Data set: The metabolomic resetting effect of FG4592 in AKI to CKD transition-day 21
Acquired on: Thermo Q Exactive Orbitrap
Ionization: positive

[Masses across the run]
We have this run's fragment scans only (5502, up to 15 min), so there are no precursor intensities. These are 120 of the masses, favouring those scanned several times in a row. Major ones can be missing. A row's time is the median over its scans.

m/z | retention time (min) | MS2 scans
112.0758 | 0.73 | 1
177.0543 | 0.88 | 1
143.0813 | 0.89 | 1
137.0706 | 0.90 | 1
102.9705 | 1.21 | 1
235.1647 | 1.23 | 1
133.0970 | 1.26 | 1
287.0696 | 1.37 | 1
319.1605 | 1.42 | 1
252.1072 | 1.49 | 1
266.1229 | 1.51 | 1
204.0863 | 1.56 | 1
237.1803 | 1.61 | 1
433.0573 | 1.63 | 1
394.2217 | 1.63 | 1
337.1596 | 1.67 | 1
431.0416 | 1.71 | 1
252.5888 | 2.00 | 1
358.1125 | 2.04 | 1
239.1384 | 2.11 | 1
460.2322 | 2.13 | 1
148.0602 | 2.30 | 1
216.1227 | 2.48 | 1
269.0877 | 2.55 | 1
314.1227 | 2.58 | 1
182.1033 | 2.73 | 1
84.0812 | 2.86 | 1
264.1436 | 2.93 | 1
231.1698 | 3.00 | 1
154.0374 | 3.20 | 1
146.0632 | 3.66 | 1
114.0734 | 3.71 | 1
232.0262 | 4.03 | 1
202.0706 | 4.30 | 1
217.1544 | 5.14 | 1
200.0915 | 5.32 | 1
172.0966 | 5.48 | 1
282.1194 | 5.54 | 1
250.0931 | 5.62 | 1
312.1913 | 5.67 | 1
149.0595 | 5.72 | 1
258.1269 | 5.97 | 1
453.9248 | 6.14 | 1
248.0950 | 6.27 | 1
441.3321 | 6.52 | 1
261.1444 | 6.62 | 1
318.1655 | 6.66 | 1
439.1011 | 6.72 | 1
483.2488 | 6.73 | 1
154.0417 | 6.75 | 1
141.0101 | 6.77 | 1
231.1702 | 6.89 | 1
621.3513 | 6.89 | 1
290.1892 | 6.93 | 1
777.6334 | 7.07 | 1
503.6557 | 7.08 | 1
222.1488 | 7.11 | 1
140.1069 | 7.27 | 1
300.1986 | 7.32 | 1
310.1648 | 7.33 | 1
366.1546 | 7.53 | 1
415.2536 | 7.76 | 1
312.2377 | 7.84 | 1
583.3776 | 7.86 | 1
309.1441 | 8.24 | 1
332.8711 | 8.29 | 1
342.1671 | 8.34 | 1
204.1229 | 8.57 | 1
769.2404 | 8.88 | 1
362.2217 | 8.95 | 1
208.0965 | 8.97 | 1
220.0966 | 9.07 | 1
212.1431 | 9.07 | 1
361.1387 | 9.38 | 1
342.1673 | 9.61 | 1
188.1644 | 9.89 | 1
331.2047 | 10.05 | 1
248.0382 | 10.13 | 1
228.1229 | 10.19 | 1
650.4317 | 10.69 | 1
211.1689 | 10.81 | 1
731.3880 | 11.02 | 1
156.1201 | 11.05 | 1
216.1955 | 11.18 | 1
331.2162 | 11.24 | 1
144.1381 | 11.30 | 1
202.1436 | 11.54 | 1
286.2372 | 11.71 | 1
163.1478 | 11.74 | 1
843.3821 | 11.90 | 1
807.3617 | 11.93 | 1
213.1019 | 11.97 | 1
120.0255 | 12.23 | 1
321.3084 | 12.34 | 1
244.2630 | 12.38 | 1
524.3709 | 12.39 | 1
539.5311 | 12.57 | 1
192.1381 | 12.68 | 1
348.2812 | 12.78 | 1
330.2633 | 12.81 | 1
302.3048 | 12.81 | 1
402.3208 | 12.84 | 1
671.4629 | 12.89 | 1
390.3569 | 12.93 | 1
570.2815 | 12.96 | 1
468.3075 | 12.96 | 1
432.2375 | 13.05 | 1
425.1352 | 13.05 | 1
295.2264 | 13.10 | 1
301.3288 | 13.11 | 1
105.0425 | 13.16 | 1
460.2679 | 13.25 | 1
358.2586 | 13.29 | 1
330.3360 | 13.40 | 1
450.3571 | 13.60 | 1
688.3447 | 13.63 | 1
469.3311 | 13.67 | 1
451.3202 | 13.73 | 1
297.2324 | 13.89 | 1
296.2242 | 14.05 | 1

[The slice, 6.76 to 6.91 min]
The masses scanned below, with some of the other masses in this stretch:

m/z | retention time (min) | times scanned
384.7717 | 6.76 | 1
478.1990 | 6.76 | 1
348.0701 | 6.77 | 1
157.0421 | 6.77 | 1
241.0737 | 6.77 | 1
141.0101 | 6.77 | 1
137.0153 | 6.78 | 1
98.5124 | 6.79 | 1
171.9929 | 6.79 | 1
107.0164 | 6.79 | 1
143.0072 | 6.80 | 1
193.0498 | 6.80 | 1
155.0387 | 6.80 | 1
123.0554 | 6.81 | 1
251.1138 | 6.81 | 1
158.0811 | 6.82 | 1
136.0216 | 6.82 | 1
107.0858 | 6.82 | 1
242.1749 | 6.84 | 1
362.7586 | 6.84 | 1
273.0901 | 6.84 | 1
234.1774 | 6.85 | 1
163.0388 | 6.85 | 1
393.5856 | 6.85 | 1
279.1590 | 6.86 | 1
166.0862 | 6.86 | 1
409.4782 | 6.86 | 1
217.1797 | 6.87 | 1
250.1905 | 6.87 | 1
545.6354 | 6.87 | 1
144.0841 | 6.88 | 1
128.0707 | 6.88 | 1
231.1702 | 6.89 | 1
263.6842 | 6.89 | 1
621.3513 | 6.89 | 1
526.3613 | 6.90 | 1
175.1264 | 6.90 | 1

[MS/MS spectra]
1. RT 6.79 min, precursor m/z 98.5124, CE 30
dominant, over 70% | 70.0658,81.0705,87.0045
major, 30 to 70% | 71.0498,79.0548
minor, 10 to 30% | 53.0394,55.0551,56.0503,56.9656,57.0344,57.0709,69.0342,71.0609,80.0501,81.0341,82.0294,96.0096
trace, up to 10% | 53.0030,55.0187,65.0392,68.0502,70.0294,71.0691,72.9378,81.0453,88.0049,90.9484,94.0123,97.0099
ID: No confident formula. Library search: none.

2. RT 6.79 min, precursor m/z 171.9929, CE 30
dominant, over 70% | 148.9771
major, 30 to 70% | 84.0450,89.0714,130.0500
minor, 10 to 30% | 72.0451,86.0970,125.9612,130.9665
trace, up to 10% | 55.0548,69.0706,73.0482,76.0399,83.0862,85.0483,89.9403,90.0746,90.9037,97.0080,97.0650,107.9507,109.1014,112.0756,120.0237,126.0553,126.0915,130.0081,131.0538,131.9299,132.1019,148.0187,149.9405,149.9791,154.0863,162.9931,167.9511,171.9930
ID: Low-mass fragments fit 76.0399 C2H6NO2+. No confident formula. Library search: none.

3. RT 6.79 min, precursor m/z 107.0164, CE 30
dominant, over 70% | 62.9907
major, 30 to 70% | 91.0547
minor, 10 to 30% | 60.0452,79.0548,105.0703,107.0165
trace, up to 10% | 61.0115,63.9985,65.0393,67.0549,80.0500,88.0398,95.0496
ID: No confident formula. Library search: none.

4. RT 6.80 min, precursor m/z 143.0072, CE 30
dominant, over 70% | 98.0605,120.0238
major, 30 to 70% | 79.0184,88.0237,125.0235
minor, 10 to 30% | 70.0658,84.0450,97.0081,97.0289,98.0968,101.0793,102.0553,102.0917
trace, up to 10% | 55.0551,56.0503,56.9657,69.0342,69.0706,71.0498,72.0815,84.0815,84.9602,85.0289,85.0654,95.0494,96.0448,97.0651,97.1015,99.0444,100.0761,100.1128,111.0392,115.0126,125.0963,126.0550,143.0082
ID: No confident formula. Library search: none. The spectrum may be mixed.

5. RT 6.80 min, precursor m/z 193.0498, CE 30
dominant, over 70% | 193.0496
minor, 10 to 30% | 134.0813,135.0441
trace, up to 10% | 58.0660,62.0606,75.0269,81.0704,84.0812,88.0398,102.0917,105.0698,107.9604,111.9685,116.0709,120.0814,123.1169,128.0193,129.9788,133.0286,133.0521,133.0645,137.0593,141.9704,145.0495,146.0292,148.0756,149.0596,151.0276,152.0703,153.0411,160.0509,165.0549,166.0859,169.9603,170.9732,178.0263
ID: Precursor loses CO2 to 149.0596, C2H4O2 to 133.0286. Low-mass fragments fit 116.0709 C5H10NO2+, 105.0698 C8H9+, 88.0398 C3H6NO2+, 62.0606 C2H8NO+. No confident formula. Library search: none.

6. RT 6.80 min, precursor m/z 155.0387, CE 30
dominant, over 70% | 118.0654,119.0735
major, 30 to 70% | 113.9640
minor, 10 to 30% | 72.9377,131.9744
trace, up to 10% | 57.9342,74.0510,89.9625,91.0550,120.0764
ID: Low-mass fragments fit 91.0550 C7H7+. No confident formula. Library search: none. The spectrum may be mixed.

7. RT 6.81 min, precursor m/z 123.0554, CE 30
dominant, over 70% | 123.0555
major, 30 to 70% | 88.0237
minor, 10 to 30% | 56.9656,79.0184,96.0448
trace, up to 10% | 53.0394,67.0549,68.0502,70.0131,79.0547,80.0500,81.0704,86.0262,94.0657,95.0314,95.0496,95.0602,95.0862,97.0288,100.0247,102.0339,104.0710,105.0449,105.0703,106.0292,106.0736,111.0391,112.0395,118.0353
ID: Tentatively Nicotinamide, NC(=O)c1cccnc1 (C6H6N2O, [M+H]+).

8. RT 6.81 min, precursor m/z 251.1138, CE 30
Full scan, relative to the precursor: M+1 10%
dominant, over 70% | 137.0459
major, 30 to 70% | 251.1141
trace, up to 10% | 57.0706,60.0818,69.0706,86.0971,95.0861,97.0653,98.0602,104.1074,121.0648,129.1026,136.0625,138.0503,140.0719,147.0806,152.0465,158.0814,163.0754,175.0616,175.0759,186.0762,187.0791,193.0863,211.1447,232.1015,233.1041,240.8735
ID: Likely formula C11H14N4O3 ([M+H]+, ion C11H15N4O3+). Estimated probability 0.90.
Fragment ions:
  251.1141 = C11H15N4O3+ precursor
  233.1041 = C11H13N4O2+ (H2O lost)
  152.0465 = C6H6N3O2+ (C5H9NO lost)
  137.0459 = C5H5N4O+
  97.0653 = C6H9O+
  86.0971 = C5H12N+
  69.0706 = C5H9+
Candidates for C11H14N4O3 [M+H]+, with the chance of each:
  O=C(O)CCCCCn1cnc2c(=O)[nH]cnc21 (in silico) 0.18
  Aristeromycin M, CC1CC(n2cnc3c(=O)[nH]cnc32)C(O)C1O 0.06
  none of these 0.76

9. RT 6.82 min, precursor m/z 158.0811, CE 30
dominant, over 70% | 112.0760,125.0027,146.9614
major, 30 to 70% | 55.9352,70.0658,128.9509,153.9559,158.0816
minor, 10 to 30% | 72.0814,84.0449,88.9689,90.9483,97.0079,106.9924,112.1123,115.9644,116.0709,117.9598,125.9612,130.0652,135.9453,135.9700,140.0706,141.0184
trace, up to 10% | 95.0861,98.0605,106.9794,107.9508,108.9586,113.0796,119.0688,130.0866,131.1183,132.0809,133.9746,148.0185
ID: Likely N-acetylproline, CC(=O)N1CCCC1C(=O)O (C7H11NO3, [M+H]+). The spectrum may be mixed.

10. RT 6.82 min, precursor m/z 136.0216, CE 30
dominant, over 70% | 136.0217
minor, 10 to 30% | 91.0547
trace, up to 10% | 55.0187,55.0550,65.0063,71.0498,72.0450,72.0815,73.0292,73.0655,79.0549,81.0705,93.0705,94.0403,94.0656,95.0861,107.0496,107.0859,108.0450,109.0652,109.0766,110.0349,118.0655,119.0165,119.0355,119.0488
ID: No confident formula. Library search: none. The spectrum may be mixed.

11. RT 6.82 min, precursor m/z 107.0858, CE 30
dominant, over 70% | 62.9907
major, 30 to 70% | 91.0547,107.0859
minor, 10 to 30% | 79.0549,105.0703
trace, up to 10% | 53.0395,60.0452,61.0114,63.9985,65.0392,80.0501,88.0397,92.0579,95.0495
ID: Ion formula C8H11+; adduct and structure open. The spectrum may be mixed.

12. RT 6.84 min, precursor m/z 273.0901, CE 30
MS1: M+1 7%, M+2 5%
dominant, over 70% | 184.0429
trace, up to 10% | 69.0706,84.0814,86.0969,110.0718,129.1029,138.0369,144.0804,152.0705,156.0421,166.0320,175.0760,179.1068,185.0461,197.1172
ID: Ranked ion formulas (unconfirmed): C11H17N2O4S+, score 0.89. If right, neutral C11H16N2O4S, [M+H]+. If C11H17N2O4S+: peaks explained: 184.0429 C8H10NO2S+, 152.0705 C8H10NO2+, 138.0369 C7H8NS+, 86.0969 C5H12N+. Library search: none.

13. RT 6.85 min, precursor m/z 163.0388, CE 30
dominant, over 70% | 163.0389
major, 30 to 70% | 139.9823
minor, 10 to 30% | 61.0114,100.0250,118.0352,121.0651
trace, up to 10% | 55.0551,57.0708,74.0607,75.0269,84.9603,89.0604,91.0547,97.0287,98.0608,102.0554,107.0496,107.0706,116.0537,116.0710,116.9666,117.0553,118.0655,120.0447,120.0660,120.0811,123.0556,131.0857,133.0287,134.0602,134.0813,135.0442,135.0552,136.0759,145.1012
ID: Low-mass fragments fit 116.0710 C5H10NO2+, 107.0496 C7H7O+, 102.0554 C4H8NO2+, 98.0608 C5H8NO+, 97.0287 C5H5O2+, 91.0547 C7H7+, 89.0604 C4H9O2+, 74.0607 C3H8NO+. Commonly read as 89.0604 (polyethylene glycol unit), though other structures fit. No confident formula. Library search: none. The spectrum may be mixed.

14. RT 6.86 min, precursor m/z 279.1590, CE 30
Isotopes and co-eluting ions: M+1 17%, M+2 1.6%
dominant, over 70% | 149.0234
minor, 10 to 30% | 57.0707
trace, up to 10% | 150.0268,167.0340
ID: Tentatively Dibutyl phthalate, CCCCOC(=O)c1ccccc1C(=O)OCCCC or a related isomer (C16H22O4, [M+H]+). Estimated probability 0.55. Likely class: Benzene and substituted derivatives.
Fragment ions:
  149.0234 = C8H5O3+
  57.0707 = C4H9+

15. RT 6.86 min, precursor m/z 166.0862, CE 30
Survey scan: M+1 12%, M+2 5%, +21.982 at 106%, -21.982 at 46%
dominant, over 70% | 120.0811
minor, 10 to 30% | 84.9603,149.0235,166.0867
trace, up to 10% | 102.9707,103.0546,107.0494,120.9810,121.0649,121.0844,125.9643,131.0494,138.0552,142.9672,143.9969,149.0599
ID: Likely Phenylalanine, NC(Cc1ccccc1)C(=O)O (C9H11NO2, [M+H]+). Estimated probability 0.86.
Fragment ions:
  166.0867 = C9H12NO2+ precursor
  120.0811 = C8H10N+ phenylalanine immonium
Candidates for C9H11NO2 [M+H]+, with the chance of each:
  Phenylalanine, NC(Cc1ccccc1)C(=O)O 0.86
  none of these 0.14

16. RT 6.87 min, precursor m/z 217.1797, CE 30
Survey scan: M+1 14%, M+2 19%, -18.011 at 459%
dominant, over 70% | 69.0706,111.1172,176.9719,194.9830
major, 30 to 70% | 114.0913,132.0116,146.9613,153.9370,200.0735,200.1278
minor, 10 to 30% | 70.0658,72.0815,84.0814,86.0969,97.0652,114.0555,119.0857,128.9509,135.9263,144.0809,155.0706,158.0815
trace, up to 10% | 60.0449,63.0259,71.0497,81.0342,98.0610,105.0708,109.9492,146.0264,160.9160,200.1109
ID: Low-mass fragments fit 111.1172 C8H15+, 71.0497 C4H7O+, 69.0706 C5H9+. No confident formula. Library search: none.

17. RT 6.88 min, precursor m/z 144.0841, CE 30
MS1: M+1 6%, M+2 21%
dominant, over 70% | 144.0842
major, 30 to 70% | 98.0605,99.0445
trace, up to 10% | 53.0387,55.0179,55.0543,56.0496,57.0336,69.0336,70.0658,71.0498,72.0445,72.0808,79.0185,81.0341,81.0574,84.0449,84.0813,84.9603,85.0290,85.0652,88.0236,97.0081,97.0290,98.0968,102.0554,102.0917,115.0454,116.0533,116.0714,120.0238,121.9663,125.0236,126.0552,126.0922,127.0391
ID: Tentative composition C7H14NS+. The call may need more than this one scan.

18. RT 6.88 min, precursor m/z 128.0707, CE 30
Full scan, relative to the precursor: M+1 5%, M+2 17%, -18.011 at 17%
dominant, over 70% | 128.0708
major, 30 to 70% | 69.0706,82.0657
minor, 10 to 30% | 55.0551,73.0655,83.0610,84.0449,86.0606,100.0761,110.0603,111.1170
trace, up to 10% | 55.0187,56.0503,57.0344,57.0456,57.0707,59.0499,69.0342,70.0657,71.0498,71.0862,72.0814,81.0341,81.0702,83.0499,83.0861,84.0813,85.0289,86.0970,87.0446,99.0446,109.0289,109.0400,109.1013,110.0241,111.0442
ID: Tentative composition C6H10NO2+. Estimated probability 0.81.
Fragment ions:
  128.0708 = C6H10NO2+ precursor
  111.0442 = C6H7O2+ (NH3 lost)
  110.0603 = C6H8NO+ (H2O lost)
  100.0761 = C5H10NO+ (CO lost)
  99.0446 = C5H7O2+ (CH3N lost)
  87.0446 = C4H7O2+ (C2H3N lost)
  86.0606 = C4H8NO+ (C2H2O lost)
  85.0289 = C4H5O2+ (C2H5N lost)
  84.0813 = C5H10N+ (CO2 lost)
  84.0449 = C4H6NO+ (C2H4O lost)
  83.0499 = C5H7O+ (CH3NO lost)
  82.0657 = C5H8N+ (CH2O2 lost)
  81.0341 = C5H5O+ (CH5NO lost)
  73.0655 = C4H9O+ (C2HNO lost)
  71.0498 = C4H7O+ (C2H3NO lost)
  70.0657 = C4H8N+ (C2H2O2 lost)
  69.0706 = C5H9+ (CHNO2 lost)
  69.0342 = C4H5O+ (C2H5NO lost)
  59.0499 = C3H7O+ (C3H3NO lost)
  57.0707 = C4H9+ (C2HNO2 lost)
  57.0344 = C3H5O+ (C3H5NO lost)
  56.0503 = C3H6N+ (C3H4O2 lost)
  55.0551 = C4H7+ (C2H3NO2 lost)
  55.0187 = C3H3O+ (C3H7NO lost)

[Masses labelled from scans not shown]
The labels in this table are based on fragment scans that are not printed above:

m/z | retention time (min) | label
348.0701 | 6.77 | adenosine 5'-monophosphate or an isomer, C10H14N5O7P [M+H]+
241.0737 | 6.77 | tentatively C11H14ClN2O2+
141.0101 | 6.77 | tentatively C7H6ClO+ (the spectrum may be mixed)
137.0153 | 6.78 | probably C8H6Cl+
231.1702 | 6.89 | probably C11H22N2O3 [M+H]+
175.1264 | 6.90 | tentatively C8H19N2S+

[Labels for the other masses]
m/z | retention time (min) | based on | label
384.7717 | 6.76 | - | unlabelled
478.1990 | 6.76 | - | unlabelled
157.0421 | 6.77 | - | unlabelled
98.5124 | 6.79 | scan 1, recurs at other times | unlabelled (perhaps background, or a peak's tail)
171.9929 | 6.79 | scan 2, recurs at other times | unlabelled (perhaps background, or a peak's tail)
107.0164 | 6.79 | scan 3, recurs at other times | unlabelled (perhaps background, or a peak's tail)
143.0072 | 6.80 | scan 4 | unlabelled
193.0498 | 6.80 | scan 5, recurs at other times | unlabelled (perhaps background, or a peak's tail)
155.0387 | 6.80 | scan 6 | unlabelled
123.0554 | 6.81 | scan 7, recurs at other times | tentatively Nicotinamide, C6H6N2O [M+H]+ (perhaps background, or a peak's tail)
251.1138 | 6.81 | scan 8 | probably C11H14N4O3 [M+H]+
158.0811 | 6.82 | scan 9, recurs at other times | likely N-acetylproline, C7H11NO3 [M+H]+ (the spectrum may be mixed) (perhaps background, or a peak's tail)
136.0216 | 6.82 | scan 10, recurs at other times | unlabelled (perhaps background, or a peak's tail)
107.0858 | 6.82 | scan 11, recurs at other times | probably C8H11+ (the spectrum may be mixed) (perhaps background, or a peak's tail)
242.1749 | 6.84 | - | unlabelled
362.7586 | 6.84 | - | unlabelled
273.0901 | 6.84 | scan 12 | unlabelled
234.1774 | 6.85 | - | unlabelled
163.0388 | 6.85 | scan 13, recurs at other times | unlabelled (perhaps background, or a peak's tail)
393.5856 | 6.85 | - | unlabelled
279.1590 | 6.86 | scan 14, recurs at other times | tentatively Dibutyl phthalate or an isomer, C16H22O4 [M+H]+, usually a lab contaminant (perhaps background, or a peak's tail)
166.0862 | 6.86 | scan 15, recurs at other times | likely Phenylalanine, C9H11NO2 [M+H]+ (perhaps background, or a peak's tail)
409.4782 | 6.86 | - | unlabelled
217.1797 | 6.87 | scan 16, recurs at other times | unlabelled (perhaps background, or a peak's tail)
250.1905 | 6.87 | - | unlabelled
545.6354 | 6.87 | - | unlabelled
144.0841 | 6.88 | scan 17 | tentatively C7H14NS+
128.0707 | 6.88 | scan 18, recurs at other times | tentatively C6H10NO2+ (perhaps background, or a peak's tail)
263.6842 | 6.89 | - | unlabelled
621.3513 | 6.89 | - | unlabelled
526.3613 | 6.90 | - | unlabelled